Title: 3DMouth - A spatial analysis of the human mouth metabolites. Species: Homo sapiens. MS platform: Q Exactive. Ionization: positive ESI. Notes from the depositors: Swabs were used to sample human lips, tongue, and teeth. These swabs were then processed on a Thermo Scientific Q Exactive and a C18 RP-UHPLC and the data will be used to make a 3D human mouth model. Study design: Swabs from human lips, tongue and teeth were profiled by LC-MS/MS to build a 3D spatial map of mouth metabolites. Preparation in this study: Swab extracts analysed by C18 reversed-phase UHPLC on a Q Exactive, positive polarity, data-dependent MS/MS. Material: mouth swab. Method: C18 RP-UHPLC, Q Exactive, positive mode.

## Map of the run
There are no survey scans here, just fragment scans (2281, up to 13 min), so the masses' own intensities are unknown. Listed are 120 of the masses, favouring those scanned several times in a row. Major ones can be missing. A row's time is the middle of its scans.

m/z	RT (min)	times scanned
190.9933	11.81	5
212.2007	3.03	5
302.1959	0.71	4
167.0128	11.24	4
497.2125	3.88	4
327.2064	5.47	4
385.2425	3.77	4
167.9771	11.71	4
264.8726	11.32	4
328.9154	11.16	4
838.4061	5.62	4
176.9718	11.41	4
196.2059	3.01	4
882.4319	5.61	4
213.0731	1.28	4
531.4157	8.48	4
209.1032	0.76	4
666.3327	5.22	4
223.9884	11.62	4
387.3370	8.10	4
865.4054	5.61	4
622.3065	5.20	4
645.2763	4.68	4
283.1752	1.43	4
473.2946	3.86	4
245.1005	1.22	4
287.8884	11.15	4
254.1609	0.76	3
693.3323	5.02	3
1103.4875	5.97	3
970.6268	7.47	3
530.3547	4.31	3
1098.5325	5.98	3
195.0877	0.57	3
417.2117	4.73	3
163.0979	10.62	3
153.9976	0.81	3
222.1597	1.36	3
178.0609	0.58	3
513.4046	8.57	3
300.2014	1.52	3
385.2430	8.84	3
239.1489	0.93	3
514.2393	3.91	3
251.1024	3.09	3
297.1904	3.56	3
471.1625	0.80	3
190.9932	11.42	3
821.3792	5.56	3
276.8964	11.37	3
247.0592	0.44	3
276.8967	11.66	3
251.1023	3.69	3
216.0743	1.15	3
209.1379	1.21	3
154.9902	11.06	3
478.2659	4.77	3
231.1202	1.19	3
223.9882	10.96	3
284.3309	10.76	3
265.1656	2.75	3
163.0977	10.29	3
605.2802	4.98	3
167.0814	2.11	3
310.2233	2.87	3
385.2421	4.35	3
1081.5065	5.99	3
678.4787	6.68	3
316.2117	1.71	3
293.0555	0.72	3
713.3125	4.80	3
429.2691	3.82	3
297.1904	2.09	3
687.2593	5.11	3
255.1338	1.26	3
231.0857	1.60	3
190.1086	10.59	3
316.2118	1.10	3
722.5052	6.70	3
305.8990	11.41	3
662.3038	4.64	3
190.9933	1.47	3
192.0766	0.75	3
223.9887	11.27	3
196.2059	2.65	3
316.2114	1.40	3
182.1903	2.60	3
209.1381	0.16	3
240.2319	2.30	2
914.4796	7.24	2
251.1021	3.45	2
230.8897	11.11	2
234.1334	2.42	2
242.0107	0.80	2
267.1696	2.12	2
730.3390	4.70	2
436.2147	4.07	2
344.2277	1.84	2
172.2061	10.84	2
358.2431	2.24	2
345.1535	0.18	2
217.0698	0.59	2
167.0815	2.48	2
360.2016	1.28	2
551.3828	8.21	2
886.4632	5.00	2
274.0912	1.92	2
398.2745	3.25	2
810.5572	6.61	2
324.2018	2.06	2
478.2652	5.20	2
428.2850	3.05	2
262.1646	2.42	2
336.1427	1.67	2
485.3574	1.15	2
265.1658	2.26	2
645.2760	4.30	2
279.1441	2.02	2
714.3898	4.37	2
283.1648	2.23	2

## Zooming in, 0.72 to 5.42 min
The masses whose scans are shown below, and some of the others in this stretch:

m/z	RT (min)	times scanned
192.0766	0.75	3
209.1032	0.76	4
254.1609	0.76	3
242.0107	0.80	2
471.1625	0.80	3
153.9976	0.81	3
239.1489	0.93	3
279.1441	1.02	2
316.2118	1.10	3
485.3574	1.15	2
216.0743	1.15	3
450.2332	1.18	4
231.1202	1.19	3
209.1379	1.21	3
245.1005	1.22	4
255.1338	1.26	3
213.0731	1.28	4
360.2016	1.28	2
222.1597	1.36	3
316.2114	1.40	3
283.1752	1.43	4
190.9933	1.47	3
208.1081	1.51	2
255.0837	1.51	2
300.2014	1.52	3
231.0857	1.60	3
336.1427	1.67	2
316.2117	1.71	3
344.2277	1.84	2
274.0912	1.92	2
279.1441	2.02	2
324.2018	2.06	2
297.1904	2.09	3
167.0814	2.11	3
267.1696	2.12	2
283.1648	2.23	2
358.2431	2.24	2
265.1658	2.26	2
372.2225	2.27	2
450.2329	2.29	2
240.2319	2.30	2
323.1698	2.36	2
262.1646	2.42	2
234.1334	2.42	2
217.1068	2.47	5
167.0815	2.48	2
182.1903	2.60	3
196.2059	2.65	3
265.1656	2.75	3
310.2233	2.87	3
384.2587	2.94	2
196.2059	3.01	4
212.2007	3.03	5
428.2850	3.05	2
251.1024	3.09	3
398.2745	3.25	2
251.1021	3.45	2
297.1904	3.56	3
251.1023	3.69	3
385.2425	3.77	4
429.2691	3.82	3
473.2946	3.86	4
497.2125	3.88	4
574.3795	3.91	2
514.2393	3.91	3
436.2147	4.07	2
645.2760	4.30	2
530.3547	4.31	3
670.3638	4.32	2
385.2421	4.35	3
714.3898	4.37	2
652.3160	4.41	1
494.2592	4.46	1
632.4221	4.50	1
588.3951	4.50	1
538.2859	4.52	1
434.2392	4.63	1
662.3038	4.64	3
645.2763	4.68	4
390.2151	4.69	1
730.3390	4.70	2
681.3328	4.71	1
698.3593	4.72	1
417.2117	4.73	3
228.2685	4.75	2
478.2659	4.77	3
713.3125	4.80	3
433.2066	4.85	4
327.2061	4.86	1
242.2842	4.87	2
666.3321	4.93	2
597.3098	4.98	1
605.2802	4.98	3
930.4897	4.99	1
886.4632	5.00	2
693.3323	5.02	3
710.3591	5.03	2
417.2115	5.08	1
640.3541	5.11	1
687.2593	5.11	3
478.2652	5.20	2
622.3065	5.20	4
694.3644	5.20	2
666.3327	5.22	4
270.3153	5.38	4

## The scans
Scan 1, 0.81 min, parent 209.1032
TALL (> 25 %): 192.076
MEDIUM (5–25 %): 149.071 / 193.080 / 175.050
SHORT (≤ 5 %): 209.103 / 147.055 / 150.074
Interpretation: The ion is C9H13N4O2+.
Peak assignments: m/z 149.071 C8H9N2O+ | m/z 192.076 C9H10N3O2+ | m/z 209.103 C9H13N4O2+ precursor

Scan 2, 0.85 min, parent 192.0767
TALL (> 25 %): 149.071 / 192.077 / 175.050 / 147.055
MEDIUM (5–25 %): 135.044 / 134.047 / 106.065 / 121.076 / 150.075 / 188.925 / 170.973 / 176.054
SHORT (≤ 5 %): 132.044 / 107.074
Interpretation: The ion is C9H10N3O2+.
Peak assignments: m/z 106.065 C7H8N+ | m/z 121.076 C7H9N2+ | m/z 132.044 C8H6NO+ | m/z 134.047 C7H6N2O+• | m/z 135.044 C8H7O2+ | m/z 147.055 C8H7N2O+ | m/z 149.071 C8H9N2O+ | m/z 175.050 C9H7N2O2+ | m/z 192.077 C9H10N3O2+ precursor

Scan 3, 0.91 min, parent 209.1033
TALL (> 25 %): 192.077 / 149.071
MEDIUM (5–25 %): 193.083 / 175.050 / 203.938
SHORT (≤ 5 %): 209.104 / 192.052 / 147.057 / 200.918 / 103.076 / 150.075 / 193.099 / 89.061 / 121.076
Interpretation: The ion is C9H13N4O2+.
Peak assignments: m/z 149.071 C8H9N2O+ | m/z 192.077 C9H10N3O2+ | m/z 209.104 C9H13N4O2+ precursor
Structure candidates, most likely first: 0.19 [3-(carbamoylamino)-4-methylphenyl]urea, Cc1ccc(NC(N)=O)cc1NC(N)=O as [M+H]+ | 0.06 [3-(carbamoylamino)-2-methylphenyl]urea, Cc1c(NC(N)=O)cccc1NC(N)=O as [M+H]+ | 0.05 (3-isocyanato-4-methylphenyl)urea, Cc1ccc(NC(N)=O)cc1N=C=O as [M+NH4]+ | 0.70 something else

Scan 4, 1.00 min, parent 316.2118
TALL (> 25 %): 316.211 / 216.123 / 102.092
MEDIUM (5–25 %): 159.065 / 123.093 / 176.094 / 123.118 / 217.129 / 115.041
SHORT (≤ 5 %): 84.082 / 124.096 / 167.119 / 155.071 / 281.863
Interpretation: C16H30NO5+; most likely C16H29NO5 as [M+H]+. No structure assigned.
Peak assignments: m/z 84.082 C5H10N+ | m/z 102.092 C5H12NO+ | m/z 123.118 C9H15+ | m/z 159.065 C7H11O4+ | m/z 216.123 C10H18NO4+ | m/z 316.211 C16H30NO5+ precursor
Structure candidates for C16H29NO5 [M+H]+, most likely first: 0.37 COC(=O)CCC(=O)OCCN1C(C)(C)CC(O)CC1(C)C | 0.04 C=C(CC(=O)OC)OOCCN1C(C)(C)CC(O)CC1(C)C | 0.03 CC1(C)CC(O)CC(C)(C)N1CCOC(=O)CCCC(=O)O (in silico) | 0.56 something else

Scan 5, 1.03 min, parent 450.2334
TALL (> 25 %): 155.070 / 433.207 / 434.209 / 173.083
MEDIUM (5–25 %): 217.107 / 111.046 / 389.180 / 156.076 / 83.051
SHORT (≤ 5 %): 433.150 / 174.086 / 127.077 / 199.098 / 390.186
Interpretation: The ion is C20H36NO10+. Class: Carboxylic acids and derivatives.
Peak assignments: m/z 83.051 C5H7O+ | m/z 217.107 C10H17O5+ | m/z 389.180 C18H29O9+ | m/z 433.207 C20H33O10+

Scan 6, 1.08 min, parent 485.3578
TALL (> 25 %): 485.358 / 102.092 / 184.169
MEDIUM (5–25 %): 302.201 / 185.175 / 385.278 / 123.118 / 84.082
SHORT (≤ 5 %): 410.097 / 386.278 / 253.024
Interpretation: C26H49N2O6+; most likely C26H48N2O6 as [M+H]+. No structure assigned.
Peak assignments: m/z 84.082 C5H10N+ | m/z 102.092 C5H12NO+ | m/z 123.118 C9H15+ | m/z 184.169 C11H22NO+ | m/z 385.278 C25H37O3+ | m/z 485.358 C26H49N2O6+ precursor
Structure candidates for C26H48N2O6 [M+H]+, most likely first: 0.60 CC1(C)CC(OC(=O)CCC(=O)OC2CC(C)(C)N(CCO)C(C)(C)C2)CC(C)(C)N1CCO | 0.05 CCON1C(C)(C)CC(OC(=O)CCC(=O)OC2CC(C)(C)N(OCC)C(C)(C)C2)CC1(C)C | 0.35 something else

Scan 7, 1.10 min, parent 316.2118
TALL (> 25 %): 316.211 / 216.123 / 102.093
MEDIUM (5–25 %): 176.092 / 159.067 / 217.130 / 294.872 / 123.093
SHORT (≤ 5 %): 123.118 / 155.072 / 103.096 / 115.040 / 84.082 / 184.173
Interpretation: C16H30NO5+; most likely C16H29NO5 as [M+H]+. No structure assigned.
Peak assignments: m/z 84.082 C5H10N+ | m/z 102.093 C5H12NO+ | m/z 115.040 C5H7O3+ | m/z 123.118 C9H15+ | m/z 159.067 C10H9NO+• | m/z 176.092 C7H14NO4+ | m/z 216.123 C10H18NO4+ | m/z 316.211 C16H30NO5+ precursor
Structure candidates for C16H29NO5 [M+H]+, most likely first: 0.37 COC(=O)CCC(=O)OCCN1C(C)(C)CC(O)CC1(C)C | 0.04 C=C(CC(=O)OC)OOCCN1C(C)(C)CC(O)CC1(C)C | 0.03 CC1(C)CC(O)CC(C)(C)N1CCOC(=O)CCCC(=O)O (in silico) | 0.56 something else

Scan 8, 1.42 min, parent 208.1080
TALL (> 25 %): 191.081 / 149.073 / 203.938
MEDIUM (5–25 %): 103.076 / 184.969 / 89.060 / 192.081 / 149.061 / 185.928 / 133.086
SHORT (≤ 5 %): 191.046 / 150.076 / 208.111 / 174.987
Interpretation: The ion is C10H14N3O2+.
Peak assignments: m/z 103.076 C5H11O2+ | m/z 149.061 C9H9O2+ | m/z 191.081 C10H11N2O2+

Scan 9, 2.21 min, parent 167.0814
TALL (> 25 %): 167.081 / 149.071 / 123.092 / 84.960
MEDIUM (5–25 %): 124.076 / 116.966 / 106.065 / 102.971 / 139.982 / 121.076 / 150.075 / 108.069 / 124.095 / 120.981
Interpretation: C8H11N2O2+; most likely C8H10N2O2 as [M+H]+. No structure assigned.
Peak assignments: m/z 106.065 C7H8N+ | m/z 108.069 C6H8N2+• | m/z 121.076 C7H9N2+ | m/z 123.092 C7H11N2+ | m/z 124.076 C7H10NO+ | m/z 149.071 C8H9N2O+ | m/z 167.081 C8H11N2O2+ precursor

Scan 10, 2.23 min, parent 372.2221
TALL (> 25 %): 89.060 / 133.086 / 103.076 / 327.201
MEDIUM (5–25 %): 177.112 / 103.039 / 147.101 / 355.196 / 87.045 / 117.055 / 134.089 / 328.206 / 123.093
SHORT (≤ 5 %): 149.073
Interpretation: C15H34NO9+; most likely C15H30O9 as [M+NH4]+. No structure assigned. Class: Carboxylic acids and derivatives.
Peak assignments: m/z 87.045 C4H7O2+ | m/z 89.060 C4H9O2+ | m/z 103.039 C4H7O3+ | m/z 103.076 C5H11O2+ | m/z 117.055 C5H9O3+ | m/z 147.101 C7H15O3+ | m/z 177.112 C8H17O4+ | m/z 327.201 C14H31O8+ | m/z 355.196 C15H31O9+
Structure candidates for C15H30O9 [M+NH4]+, most likely first: 0.43 O=C(O)CCOCCOCCOCCOCCOCCOCCO | 0.09 COC(=O)COCCOCCOCCOCCOCCOCCO | 0.48 something else

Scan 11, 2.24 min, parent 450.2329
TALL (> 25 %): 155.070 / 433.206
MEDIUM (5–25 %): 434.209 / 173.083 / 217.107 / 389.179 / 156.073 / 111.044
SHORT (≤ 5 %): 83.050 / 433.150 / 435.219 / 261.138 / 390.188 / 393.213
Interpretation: The ion is C20H36NO10+. Class: Carboxylic acids and derivatives.
Peak assignments: m/z 83.050 C5H7O+ | m/z 111.044 C6H7O2+ | m/z 217.107 C10H17O5+ | m/z 389.179 C18H29O9+ | m/z 433.206 C20H33O10+

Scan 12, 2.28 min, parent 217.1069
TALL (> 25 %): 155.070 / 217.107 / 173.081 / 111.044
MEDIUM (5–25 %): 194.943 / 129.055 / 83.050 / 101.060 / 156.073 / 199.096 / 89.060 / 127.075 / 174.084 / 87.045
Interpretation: The ion is C10H17O5+.
Peak assignments: m/z 83.050 C5H7O+ | m/z 87.045 C4H7O2+ | m/z 89.060 C4H9O2+ | m/z 101.060 C5H9O2+ | m/z 111.044 C6H7O2+ | m/z 127.075 C7H11O2+ | m/z 129.055 C6H9O3+ | m/z 199.096 C10H15O4+ | m/z 217.107 C10H17O5+ precursor

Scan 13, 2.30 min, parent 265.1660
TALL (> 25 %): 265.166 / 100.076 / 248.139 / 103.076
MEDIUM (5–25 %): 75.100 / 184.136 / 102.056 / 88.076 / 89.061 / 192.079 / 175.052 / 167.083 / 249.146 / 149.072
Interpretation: Best ion formula, uncertain: C13H21N4O2+. Class: Benzene and substituted derivatives.
Peak assignments: m/z 88.076 C4H10NO+ | m/z 100.076 C5H10NO+ | m/z 102.056 C4H8NO2+ | m/z 103.076 C5H11O2+ | m/z 149.072 C8H9N2O+ | m/z 248.139 C13H18N3O2+ | m/z 265.166 C13H21N4O2+ precursor

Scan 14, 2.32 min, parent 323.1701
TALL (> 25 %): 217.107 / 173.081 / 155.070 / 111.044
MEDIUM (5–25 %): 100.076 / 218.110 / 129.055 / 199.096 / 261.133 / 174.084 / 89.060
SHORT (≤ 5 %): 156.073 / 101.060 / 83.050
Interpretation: The ion is C14H27O8+. Class: Fatty Acyls.
Peak assignments: m/z 83.050 C5H7O+ | m/z 89.060 C4H9O2+ | m/z 101.060 C5H9O2+ | m/z 111.044 C6H7O2+ | m/z 129.055 C6H9O3+ | m/z 217.107 C10H17O5+ | m/z 261.133 C12H21O6+

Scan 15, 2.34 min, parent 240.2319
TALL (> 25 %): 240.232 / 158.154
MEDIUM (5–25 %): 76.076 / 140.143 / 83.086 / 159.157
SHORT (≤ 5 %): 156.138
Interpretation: The ion is C15H30NO+. Class: Organonitrogen compounds.
Peak assignments: m/z 76.076 C3H10NO+ | m/z 83.086 C6H11+ | m/z 140.143 C9H18N+ | m/z 158.154 C9H20NO+ | m/z 240.232 C15H30NO+ precursor

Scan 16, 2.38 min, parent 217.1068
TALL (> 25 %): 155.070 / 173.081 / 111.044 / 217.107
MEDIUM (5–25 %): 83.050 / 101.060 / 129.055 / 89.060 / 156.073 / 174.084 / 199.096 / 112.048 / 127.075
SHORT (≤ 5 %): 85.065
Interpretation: The ion is C10H17O5+.
Peak assignments: m/z 83.050 C5H7O+ | m/z 89.060 C4H9O2+ | m/z 101.060 C5H9O2+ | m/z 111.044 C6H7O2+ | m/z 127.075 C7H11O2+ | m/z 129.055 C6H9O3+ | m/z 199.096 C10H15O4+ | m/z 217.107 C10H17O5+ precursor

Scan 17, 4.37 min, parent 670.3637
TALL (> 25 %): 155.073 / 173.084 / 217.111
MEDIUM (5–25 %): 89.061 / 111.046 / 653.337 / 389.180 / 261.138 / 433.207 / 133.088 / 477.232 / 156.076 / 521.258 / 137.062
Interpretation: The ion is C30H56NO15+. Class: Carboxylic acids and derivatives.
Peak assignments: m/z 217.111 C13H15NO2+• | m/z 261.138 C15H19NO3+• | m/z 389.180 C18H29O9+ | m/z 433.207 C20H33O10+ | m/z 477.232 C22H37O11+ | m/z 521.258 C24H41O12+ | m/z 653.337 C30H53O15+

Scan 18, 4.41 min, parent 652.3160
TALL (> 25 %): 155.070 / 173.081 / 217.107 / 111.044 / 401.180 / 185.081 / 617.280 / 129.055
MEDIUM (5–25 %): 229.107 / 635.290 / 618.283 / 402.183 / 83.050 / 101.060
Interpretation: C29H50NO15+; most likely C29H46O15 as [M+NH4]+. No structure assigned.
Peak assignments: m/z 83.050 C5H7O+ | m/z 101.060 C5H9O2+ | m/z 111.044 C6H7O2+ | m/z 129.055 C6H9O3+ | m/z 185.081 C9H13O4+ | m/z 217.107 C10H17O5+ | m/z 229.107 C11H17O5+ | m/z 401.180 C19H29O9+ | m/z 617.280 C29H45O14+ | m/z 635.290 C29H47O15+

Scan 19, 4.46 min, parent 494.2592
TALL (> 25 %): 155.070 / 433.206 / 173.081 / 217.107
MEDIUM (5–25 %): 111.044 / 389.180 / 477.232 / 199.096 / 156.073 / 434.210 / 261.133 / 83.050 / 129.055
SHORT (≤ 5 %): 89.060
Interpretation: C22H40NO11+; most likely C22H36O11 as [M+NH4]+. No structure assigned. Class: Carboxylic acids and derivatives.
Peak assignments: m/z 83.050 C5H7O+ | m/z 111.044 C6H7O2+ | m/z 129.055 C6H9O3+ | m/z 199.096 C10H15O4+ | m/z 217.107 C10H17O5+ | m/z 261.133 C12H21O6+ | m/z 389.180 C18H29O9+ | m/z 433.206 C20H33O10+ | m/z 477.232 C22H37O11+

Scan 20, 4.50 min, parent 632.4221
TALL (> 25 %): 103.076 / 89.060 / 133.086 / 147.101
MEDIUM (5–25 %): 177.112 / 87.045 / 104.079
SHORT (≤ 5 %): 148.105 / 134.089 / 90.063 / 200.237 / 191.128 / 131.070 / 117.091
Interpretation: The ion is C29H62NO13+.
Peak assignments: m/z 87.045 C4H7O2+ | m/z 89.060 C4H9O2+ | m/z 103.076 C5H11O2+ | m/z 147.101 C7H15O3+ | m/z 177.112 C8H17O4+

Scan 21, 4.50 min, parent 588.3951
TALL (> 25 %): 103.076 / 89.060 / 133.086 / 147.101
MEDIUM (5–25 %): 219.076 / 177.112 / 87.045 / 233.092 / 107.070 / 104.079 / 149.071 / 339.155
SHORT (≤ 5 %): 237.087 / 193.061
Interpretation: C27H58NO12+; most likely C27H54O12 as [M+NH4]+. No structure assigned.
Peak assignments: m/z 87.045 C4H7O2+ | m/z 89.060 C4H9O2+ | m/z 103.076 C5H11O2+ | m/z 107.070 C4H11O3+ | m/z 147.101 C7H15O3+ | m/z 177.112 C8H17O4+

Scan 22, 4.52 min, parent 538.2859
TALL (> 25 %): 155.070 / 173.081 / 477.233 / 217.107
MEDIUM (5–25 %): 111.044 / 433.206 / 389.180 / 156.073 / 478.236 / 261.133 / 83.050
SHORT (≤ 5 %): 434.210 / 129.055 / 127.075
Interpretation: C24H44NO12+; most likely C24H40O12 as [M+NH4]+. No structure assigned. Class: Carboxylic acids and derivatives.
Peak assignments: m/z 83.050 C5H7O+ | m/z 111.044 C6H7O2+ | m/z 129.055 C6H9O3+ | m/z 217.107 C10H17O5+ | m/z 261.133 C12H21O6+ | m/z 389.180 C18H29O9+ | m/z 433.206 C20H33O10+ | m/z 477.233 C22H37O11+

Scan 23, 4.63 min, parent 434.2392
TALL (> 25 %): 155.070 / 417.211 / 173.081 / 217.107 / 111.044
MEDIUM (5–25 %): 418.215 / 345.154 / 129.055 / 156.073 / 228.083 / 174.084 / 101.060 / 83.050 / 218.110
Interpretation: C20H36NO9+; most likely C20H32O9 as [M+NH4]+. No structure assigned.
Peak assignments: m/z 83.050 C5H7O+ | m/z 101.060 C5H9O2+ | m/z 111.044 C6H7O2+ | m/z 129.055 C6H9O3+ | m/z 217.107 C10H17O5+ | m/z 228.083 C17H10N+ | m/z 345.154 C16H25O8+ | m/z 417.211 C20H33O9+
Structure candidates for C20H32O9 [M+NH4]+, most likely first: 0.15 O=C1CCCCC(=O)OCCOCCOC(=O)CCCCC(=O)OCCCCO1 (in silico) | 0.85 something else

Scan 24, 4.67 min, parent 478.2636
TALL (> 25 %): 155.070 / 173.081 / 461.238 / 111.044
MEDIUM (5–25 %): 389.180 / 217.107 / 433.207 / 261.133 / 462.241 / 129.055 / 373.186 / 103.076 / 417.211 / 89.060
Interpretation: C22H40NO10+; most likely C22H36O10 as [M+NH4]+. No structure assigned.
Peak assignments: m/z 89.060 C4H9O2+ | m/z 103.076 C5H11O2+ | m/z 111.044 C6H7O2+ | m/z 129.055 C6H9O3+ | m/z 217.107 C10H17O5+ | m/z 261.133 C12H21O6+ | m/z 373.186 C18H29O8+ | m/z 389.180 C18H29O9+ | m/z 417.211 C20H33O9+ | m/z 433.207 C20H33O10+ | m/z 461.238 C22H37O10+

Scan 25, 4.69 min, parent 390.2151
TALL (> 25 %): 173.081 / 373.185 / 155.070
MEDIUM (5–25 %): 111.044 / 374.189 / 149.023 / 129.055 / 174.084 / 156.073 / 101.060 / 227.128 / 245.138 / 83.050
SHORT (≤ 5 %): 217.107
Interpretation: C18H32NO8+; most likely C18H28O8 as [M+NH4]+. No structure assigned. Class: Carboxylic acids and derivatives.
Peak assignments: m/z 83.050 C5H7O+ | m/z 101.060 C5H9O2+ | m/z 111.044 C6H7O2+ | m/z 129.055 C6H9O3+ | m/z 149.023 C8H5O3+ | m/z 227.128 C12H19O4+ | m/z 245.138 C12H21O5+ | m/z 373.185 C18H29O8+
Structure candidates for C18H28O8 [M+NH4]+, most likely first: 0.11 O=C1CCCCC(=O)OCCOC(=O)CCCCC(=O)OCCCCO1 (in silico) | 0.89 something else

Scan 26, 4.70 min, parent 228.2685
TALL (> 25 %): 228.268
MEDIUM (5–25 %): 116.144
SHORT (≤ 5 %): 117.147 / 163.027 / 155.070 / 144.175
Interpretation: The ion is C15H34N+. Class: Organonitrogen compounds.
Peak assignments: m/z 116.144 C7H18N+ | m/z 228.268 C15H34N+ precursor

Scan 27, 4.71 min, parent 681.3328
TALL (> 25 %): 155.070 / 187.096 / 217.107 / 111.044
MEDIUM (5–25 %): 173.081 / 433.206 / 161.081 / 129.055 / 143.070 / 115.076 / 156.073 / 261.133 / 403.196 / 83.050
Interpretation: C31H53O16+; most likely C31H52O16 as [M+H]+. No structure assigned. Class: Carboxylic acids and derivatives.
Peak assignments: m/z 83.050 C5H7O+ | m/z 111.044 C6H7O2+ | m/z 115.076 C6H11O2+ | m/z 129.055 C6H9O3+ | m/z 143.070 C7H11O3+ | m/z 161.081 C7H13O4+ | m/z 187.096 C9H15O4+ | m/z 217.107 C10H17O5+ | m/z 261.133 C12H21O6+ | m/z 403.196 C19H31O9+ | m/z 433.206 C20H33O10+

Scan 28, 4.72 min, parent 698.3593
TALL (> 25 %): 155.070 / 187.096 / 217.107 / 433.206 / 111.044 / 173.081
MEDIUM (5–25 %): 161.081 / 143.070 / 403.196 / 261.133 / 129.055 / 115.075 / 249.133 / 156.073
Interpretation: Comes out with scan 27, and the two masses fit one molecule, C31H52O16, as [M+H]+ there and [M+NH4]+ here. So this ion is probably C31H56NO16+.
Peak assignments: m/z 111.044 C6H7O2+ | m/z 115.075 C6H11O2+ | m/z 129.055 C6H9O3+ | m/z 143.070 C7H11O3+ | m/z 161.081 C7H13O4+ | m/z 187.096 C9H15O4+ | m/z 217.107 C10H17O5+ | m/z 249.133 C11H21O6+ | m/z 261.133 C12H21O6+ | m/z 403.196 C19H31O9+ | m/z 433.206 C20H33O10+

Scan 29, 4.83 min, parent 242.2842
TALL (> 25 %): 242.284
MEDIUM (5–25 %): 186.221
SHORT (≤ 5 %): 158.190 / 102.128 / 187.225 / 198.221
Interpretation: The ion is C16H36N+. Class: Organonitrogen compounds.
Peak assignments: m/z 102.128 C6H16N+ | m/z 158.190 C10H24N+ | m/z 186.221 C12H28N+ | m/z 198.221 C13H28N+ | m/z 242.284 C16H36N+ precursor

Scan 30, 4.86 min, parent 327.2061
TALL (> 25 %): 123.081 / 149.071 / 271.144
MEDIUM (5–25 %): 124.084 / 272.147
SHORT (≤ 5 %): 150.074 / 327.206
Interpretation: C20H27N2O2+; most likely C20H26N2O2 as [M+H]+. No structure assigned. Class: Benzene and substituted derivatives.
Peak assignments: m/z 123.081 C8H11O+ | m/z 149.071 C8H9N2O+ | m/z 271.144 C16H19N2O2+ | m/z 327.206 C20H27N2O2+ precursor

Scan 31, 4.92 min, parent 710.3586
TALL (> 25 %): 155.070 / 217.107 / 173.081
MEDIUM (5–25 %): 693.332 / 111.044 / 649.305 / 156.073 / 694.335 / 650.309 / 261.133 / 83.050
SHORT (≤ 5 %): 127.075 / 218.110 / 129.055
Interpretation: C32H56NO16+; most likely C32H52O16 as [M+NH4]+. No structure assigned. Class: Carboxylic acids and derivatives.
Peak assignments: m/z 83.050 C5H7O+ | m/z 111.044 C6H7O2+ | m/z 127.075 C7H11O2+ | m/z 129.055 C6H9O3+ | m/z 217.107 C10H17O5+ | m/z 261.133 C12H21O6+ | m/z 649.305 C30H49O15+ | m/z 693.332 C32H53O16+

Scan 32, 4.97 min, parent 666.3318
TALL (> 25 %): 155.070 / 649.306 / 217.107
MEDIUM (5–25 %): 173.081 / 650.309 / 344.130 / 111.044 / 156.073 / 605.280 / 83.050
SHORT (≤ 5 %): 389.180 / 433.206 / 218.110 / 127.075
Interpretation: C30H52NO15+; most likely C30H48O15 as [M+NH4]+. No structure assigned. Class: Carboxylic acids and derivatives.
Peak assignments: m/z 83.050 C5H7O+ | m/z 111.044 C6H7O2+ | m/z 217.107 C10H17O5+ | m/z 344.130 C22H18NO3+ | m/z 389.180 C18H29O9+ | m/z 605.280 C28H45O14+ | m/z 649.306 C30H49O15+
Structure candidates for C30H48O15 [M+NH4]+, most likely first: 0.21 O=C1CCCCC(=O)OCCOCCOC(=O)CCCCC(=O)OCCOCCOC(=O)CCCCC(=O)OCCOCCO1 (in silico) | 0.79 something else

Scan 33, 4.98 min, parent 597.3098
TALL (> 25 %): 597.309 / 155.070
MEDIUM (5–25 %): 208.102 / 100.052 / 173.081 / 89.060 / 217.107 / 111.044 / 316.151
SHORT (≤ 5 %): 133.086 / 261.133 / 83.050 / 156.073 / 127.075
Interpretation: Best ion formula, uncertain: C27H49O14+.
Peak assignments: m/z 83.050 C5H7O+ | m/z 89.060 C4H9O2+ | m/z 111.044 C6H7O2+ | m/z 127.075 C7H11O2+ | m/z 217.107 C10H17O5+ | m/z 261.133 C12H21O6+ | m/z 316.151 C15H24O7+• | m/z 597.309 C27H49O14+ precursor
Structure candidates for C27H48O14 [M+H]+, most likely first: 0.17 C=CC(=O)OCCOCCOCCOCCOCCOCCOCCOCCOCCOC(=O)CCCCC(=O)O | 0.83 something else

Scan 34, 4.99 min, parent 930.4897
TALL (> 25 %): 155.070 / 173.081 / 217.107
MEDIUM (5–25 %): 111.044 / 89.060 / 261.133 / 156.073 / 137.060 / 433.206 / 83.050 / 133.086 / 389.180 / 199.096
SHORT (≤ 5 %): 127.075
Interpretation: Best ion formula, uncertain: C42H76NO21+.
Peak assignments: m/z 83.050 C5H7O+ | m/z 89.060 C4H9O2+ | m/z 111.044 C6H7O2+ | m/z 127.075 C7H11O2+ | m/z 137.060 C8H9O2+ | m/z 199.096 C10H15O4+ | m/z 217.107 C10H17O5+ | m/z 261.133 C12H21O6+ | m/z 389.180 C18H29O9+ | m/z 433.206 C20H33O10+

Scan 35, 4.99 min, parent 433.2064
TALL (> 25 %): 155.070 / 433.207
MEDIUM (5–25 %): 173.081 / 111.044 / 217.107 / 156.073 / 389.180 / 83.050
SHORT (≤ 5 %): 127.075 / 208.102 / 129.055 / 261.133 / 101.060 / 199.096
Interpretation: Tentatively 1,4,7,14,17,20-hexaoxacyclohexacosane-8,13,21,26-tetrone, O=C1CCCCC(=O)OCCOCCOC(=O)CCCCC(=O)OCCOCCO1 (C20H32O10, [M+H]+). Class: Carboxylic acids and derivatives.
Peak assignments: m/z 83.050 C5H7O+ | m/z 111.044 C6H7O2+ | m/z 127.075 C7H11O2+ | m/z 217.107 C10H17O5+ | m/z 389.180 C18H29O9+ | m/z 433.207 C20H33O10+ precursor
Structure candidates for C20H32O10 [M+H]+, most likely first: 0.67 1,4,7,14,17,20-hexaoxacyclohexacosane-8,13,21,26-tetrone, O=C1CCCCC(=O)OCCOCCOC(=O)CCCCC(=O)OCCOCCO1 | 0.33 something else

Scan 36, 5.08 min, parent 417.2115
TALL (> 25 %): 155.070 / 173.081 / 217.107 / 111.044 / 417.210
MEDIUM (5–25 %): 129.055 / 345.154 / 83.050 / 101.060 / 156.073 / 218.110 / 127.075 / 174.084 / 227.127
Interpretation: The ion is C20H33O9+. Possibly formed in the source.
Peak assignments: m/z 83.050 C5H7O+ | m/z 101.060 C5H9O2+ | m/z 111.044 C6H7O2+ | m/z 127.075 C7H11O2+ | m/z 129.055 C6H9O3+ | m/z 217.107 C10H17O5+ | m/z 227.127 C12H19O4+ | m/z 345.154 C16H25O8+ | m/z 417.210 C20H33O9+ precursor

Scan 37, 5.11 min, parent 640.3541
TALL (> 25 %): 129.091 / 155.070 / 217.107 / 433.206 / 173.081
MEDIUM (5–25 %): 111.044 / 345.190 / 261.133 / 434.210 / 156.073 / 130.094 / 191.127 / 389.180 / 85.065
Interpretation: C29H54NO14+; most likely C29H50O14 as [M+NH4]+. No structure assigned.
Peak assignments: m/z 85.065 C5H9O+ | m/z 111.044 C6H7O2+ | m/z 129.091 C7H13O2+ | m/z 191.127 C9H19O4+ | m/z 217.107 C10H17O5+ | m/z 261.133 C12H21O6+ | m/z 345.190 C17H29O7+ | m/z 389.180 C18H29O9+ | m/z 433.206 C20H33O10+

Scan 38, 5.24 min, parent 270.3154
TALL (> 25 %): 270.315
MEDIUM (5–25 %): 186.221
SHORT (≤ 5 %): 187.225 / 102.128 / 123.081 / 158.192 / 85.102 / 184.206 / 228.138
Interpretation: The ion is C18H40N+. Class: Organonitrogen compounds.
Peak assignments: m/z 85.102 C6H13+ | m/z 102.128 C6H16N+ | m/z 184.206 C12H26N+ | m/z 186.221 C12H28N+ | m/z 270.315 C18H40N+ precursor

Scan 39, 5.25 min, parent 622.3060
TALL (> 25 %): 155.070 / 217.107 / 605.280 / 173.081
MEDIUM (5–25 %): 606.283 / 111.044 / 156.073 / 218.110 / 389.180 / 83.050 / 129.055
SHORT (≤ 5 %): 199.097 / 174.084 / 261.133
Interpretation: C28H48NO14+; most likely C28H44O14 as [M+NH4]+. No structure assigned. Class: Carboxylic acids and derivatives.
Peak assignments: m/z 83.050 C5H7O+ | m/z 111.044 C6H7O2+ | m/z 129.055 C6H9O3+ | m/z 199.097 C10H15O4+ | m/z 217.107 C10H17O5+ | m/z 389.180 C18H29O9+ | m/z 605.280 C28H45O14+

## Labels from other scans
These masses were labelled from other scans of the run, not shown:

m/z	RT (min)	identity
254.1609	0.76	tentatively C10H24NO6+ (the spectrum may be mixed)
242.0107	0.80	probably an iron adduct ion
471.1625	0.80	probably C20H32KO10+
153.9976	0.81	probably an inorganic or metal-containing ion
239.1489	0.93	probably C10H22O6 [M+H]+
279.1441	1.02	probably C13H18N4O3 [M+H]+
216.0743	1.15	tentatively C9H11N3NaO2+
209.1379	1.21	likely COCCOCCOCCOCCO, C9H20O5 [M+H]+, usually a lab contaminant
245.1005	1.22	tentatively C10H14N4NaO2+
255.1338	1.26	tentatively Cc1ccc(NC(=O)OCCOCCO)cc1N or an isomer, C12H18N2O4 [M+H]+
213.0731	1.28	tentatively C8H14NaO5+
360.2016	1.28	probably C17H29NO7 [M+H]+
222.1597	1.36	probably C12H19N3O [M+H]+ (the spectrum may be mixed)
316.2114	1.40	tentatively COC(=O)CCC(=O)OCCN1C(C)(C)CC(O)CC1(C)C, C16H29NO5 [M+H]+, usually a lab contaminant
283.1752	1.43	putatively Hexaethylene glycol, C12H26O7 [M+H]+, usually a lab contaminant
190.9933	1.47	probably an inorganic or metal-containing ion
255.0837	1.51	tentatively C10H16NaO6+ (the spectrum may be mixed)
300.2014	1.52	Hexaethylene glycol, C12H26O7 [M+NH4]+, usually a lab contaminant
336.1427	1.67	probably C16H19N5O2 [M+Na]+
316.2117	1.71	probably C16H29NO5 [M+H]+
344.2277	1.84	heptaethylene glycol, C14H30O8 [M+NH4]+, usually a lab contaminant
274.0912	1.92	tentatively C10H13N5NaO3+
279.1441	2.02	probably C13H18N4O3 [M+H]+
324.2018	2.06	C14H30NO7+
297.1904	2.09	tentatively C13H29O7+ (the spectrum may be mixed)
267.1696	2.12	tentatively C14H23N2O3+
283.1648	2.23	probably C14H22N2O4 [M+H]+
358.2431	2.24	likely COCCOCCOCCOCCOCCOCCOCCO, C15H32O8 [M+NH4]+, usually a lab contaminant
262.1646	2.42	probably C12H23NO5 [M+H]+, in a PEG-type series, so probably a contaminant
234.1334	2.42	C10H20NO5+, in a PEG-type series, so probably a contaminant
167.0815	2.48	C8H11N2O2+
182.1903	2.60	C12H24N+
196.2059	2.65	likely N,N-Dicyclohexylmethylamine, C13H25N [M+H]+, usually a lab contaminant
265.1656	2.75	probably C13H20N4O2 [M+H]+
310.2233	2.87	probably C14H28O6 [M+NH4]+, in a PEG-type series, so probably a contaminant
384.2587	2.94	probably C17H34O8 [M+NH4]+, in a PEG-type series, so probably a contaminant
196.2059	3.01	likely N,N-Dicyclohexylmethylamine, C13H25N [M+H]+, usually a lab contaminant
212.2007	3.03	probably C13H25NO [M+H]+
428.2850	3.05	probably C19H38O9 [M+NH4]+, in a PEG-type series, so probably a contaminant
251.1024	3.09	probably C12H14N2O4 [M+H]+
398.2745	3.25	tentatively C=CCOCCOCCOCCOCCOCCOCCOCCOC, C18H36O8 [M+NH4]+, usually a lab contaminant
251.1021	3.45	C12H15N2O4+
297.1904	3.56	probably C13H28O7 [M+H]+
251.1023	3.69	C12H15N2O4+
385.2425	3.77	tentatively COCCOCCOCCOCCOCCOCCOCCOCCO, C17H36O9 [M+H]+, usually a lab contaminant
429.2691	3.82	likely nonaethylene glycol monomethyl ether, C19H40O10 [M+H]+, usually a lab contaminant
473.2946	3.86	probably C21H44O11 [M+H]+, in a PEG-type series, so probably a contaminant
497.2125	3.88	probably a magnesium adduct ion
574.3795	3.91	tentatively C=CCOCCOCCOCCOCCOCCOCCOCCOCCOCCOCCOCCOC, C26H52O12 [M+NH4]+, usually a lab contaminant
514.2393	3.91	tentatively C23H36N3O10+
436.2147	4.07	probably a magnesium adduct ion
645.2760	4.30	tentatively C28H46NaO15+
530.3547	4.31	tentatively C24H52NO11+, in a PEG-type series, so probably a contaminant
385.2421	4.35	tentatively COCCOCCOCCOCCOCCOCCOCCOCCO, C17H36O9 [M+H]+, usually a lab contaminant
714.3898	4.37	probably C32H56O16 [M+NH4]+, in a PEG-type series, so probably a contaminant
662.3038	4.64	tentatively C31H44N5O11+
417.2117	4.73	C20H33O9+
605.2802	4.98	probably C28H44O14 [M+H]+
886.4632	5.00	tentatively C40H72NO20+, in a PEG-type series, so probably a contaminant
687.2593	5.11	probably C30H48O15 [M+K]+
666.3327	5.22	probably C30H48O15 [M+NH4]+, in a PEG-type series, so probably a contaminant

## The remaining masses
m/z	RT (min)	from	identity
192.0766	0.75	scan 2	C9H10N3O2+
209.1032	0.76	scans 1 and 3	C9H13N4O2+
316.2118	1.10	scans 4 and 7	probably C16H29NO5 [M+H]+
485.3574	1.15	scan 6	probably C26H48N2O6 [M+H]+
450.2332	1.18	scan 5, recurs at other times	C20H36NO10+ (perhaps background, or a peak's tail)
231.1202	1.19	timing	probably [M+Na]+ of the molecule that gives 209.1379 (likely COCCOCCOCCOCCO), usually a lab contaminant
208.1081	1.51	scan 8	C10H14N3O2+
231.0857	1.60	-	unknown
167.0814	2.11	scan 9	probably C8H10N2O2 [M+H]+
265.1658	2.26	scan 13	tentatively C13H21N4O2+
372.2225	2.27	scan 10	probably C15H30O9 [M+NH4]+
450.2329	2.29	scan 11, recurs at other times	C20H36NO10+ (perhaps background, or a peak's tail)
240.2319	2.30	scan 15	C15H30NO+
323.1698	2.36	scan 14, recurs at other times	C14H27O8+ (perhaps background, or a peak's tail)
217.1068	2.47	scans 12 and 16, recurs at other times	C10H17O5+ (perhaps background, or a peak's tail)
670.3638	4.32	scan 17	C30H56NO15+, in a PEG-type series, so probably a contaminant
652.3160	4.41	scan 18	probably C29H46O15 [M+NH4]+
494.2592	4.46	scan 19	probably C22H36O11 [M+NH4]+, in a PEG-type series, so probably a contaminant
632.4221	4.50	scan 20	C29H62NO13+, in a PEG-type series, so probably a contaminant
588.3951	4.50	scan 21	probably C27H54O12 [M+NH4]+, in a PEG-type series, so probably a contaminant
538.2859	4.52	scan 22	probably C24H40O12 [M+NH4]+, in a PEG-type series, so probably a contaminant
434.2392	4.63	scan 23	probably C20H32O9 [M+NH4]+
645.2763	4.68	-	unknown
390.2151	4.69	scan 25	probably C18H28O8 [M+NH4]+
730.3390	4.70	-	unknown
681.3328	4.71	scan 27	probably C31H52O16 [M+H]+
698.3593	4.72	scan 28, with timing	probably [M+NH4]+ of the molecule that gives 681.3328 (C31H52O16)
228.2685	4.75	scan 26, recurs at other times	C15H34N+ (perhaps background, or a peak's tail)
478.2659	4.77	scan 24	probably C22H36O10 [M+NH4]+
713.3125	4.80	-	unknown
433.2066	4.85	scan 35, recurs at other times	tentatively 1,4,7,14,17,20-hexaoxacyclohexacosane-8,13,21,26-tetrone, C20H32O10 [M+H]+, usually a lab contaminant (perhaps background, or a peak's tail)
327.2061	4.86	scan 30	probably C20H26N2O2 [M+H]+
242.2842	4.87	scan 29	C16H36N+
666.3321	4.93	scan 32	probably C30H48O15 [M+NH4]+, in a PEG-type series, so probably a contaminant
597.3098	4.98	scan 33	tentatively C27H49O14+
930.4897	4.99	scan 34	tentatively C42H76NO21+, in a PEG-type series, so probably a contaminant
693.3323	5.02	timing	probably [M+H]+ of the molecule that gives 710.3591 (C32H52O16), in a PEG-type series, so probably a contaminant
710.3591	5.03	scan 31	probably C32H52O16 [M+NH4]+, in a PEG-type series, so probably a contaminant
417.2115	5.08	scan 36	C20H33O9+
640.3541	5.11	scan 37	probably C29H50O14 [M+NH4]+
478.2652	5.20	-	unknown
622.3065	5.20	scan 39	probably C28H44O14 [M+NH4]+, in a PEG-type series, so probably a contaminant
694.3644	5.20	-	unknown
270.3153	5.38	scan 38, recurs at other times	C18H40N+ (perhaps background, or a peak's tail)

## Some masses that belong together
- At 1.21 min, 2 masses probably come from one molecule, likely COCCOCCOCCOCCO (C9H20O5), usually a lab contaminant: 209.1379 [M+H]+ and 231.1202 [M+Na]+.
- At 4.71 min, 2 masses probably come from one molecule, C31H52O16: 681.3328 [M+H]+ and 698.3593 [M+NH4]+.
- At 5.03 min, 2 masses probably come from one molecule, C32H52O16, in a PEG-type series, so probably a contaminant: 710.3591 [M+NH4]+ and 693.3323 [M+H]+.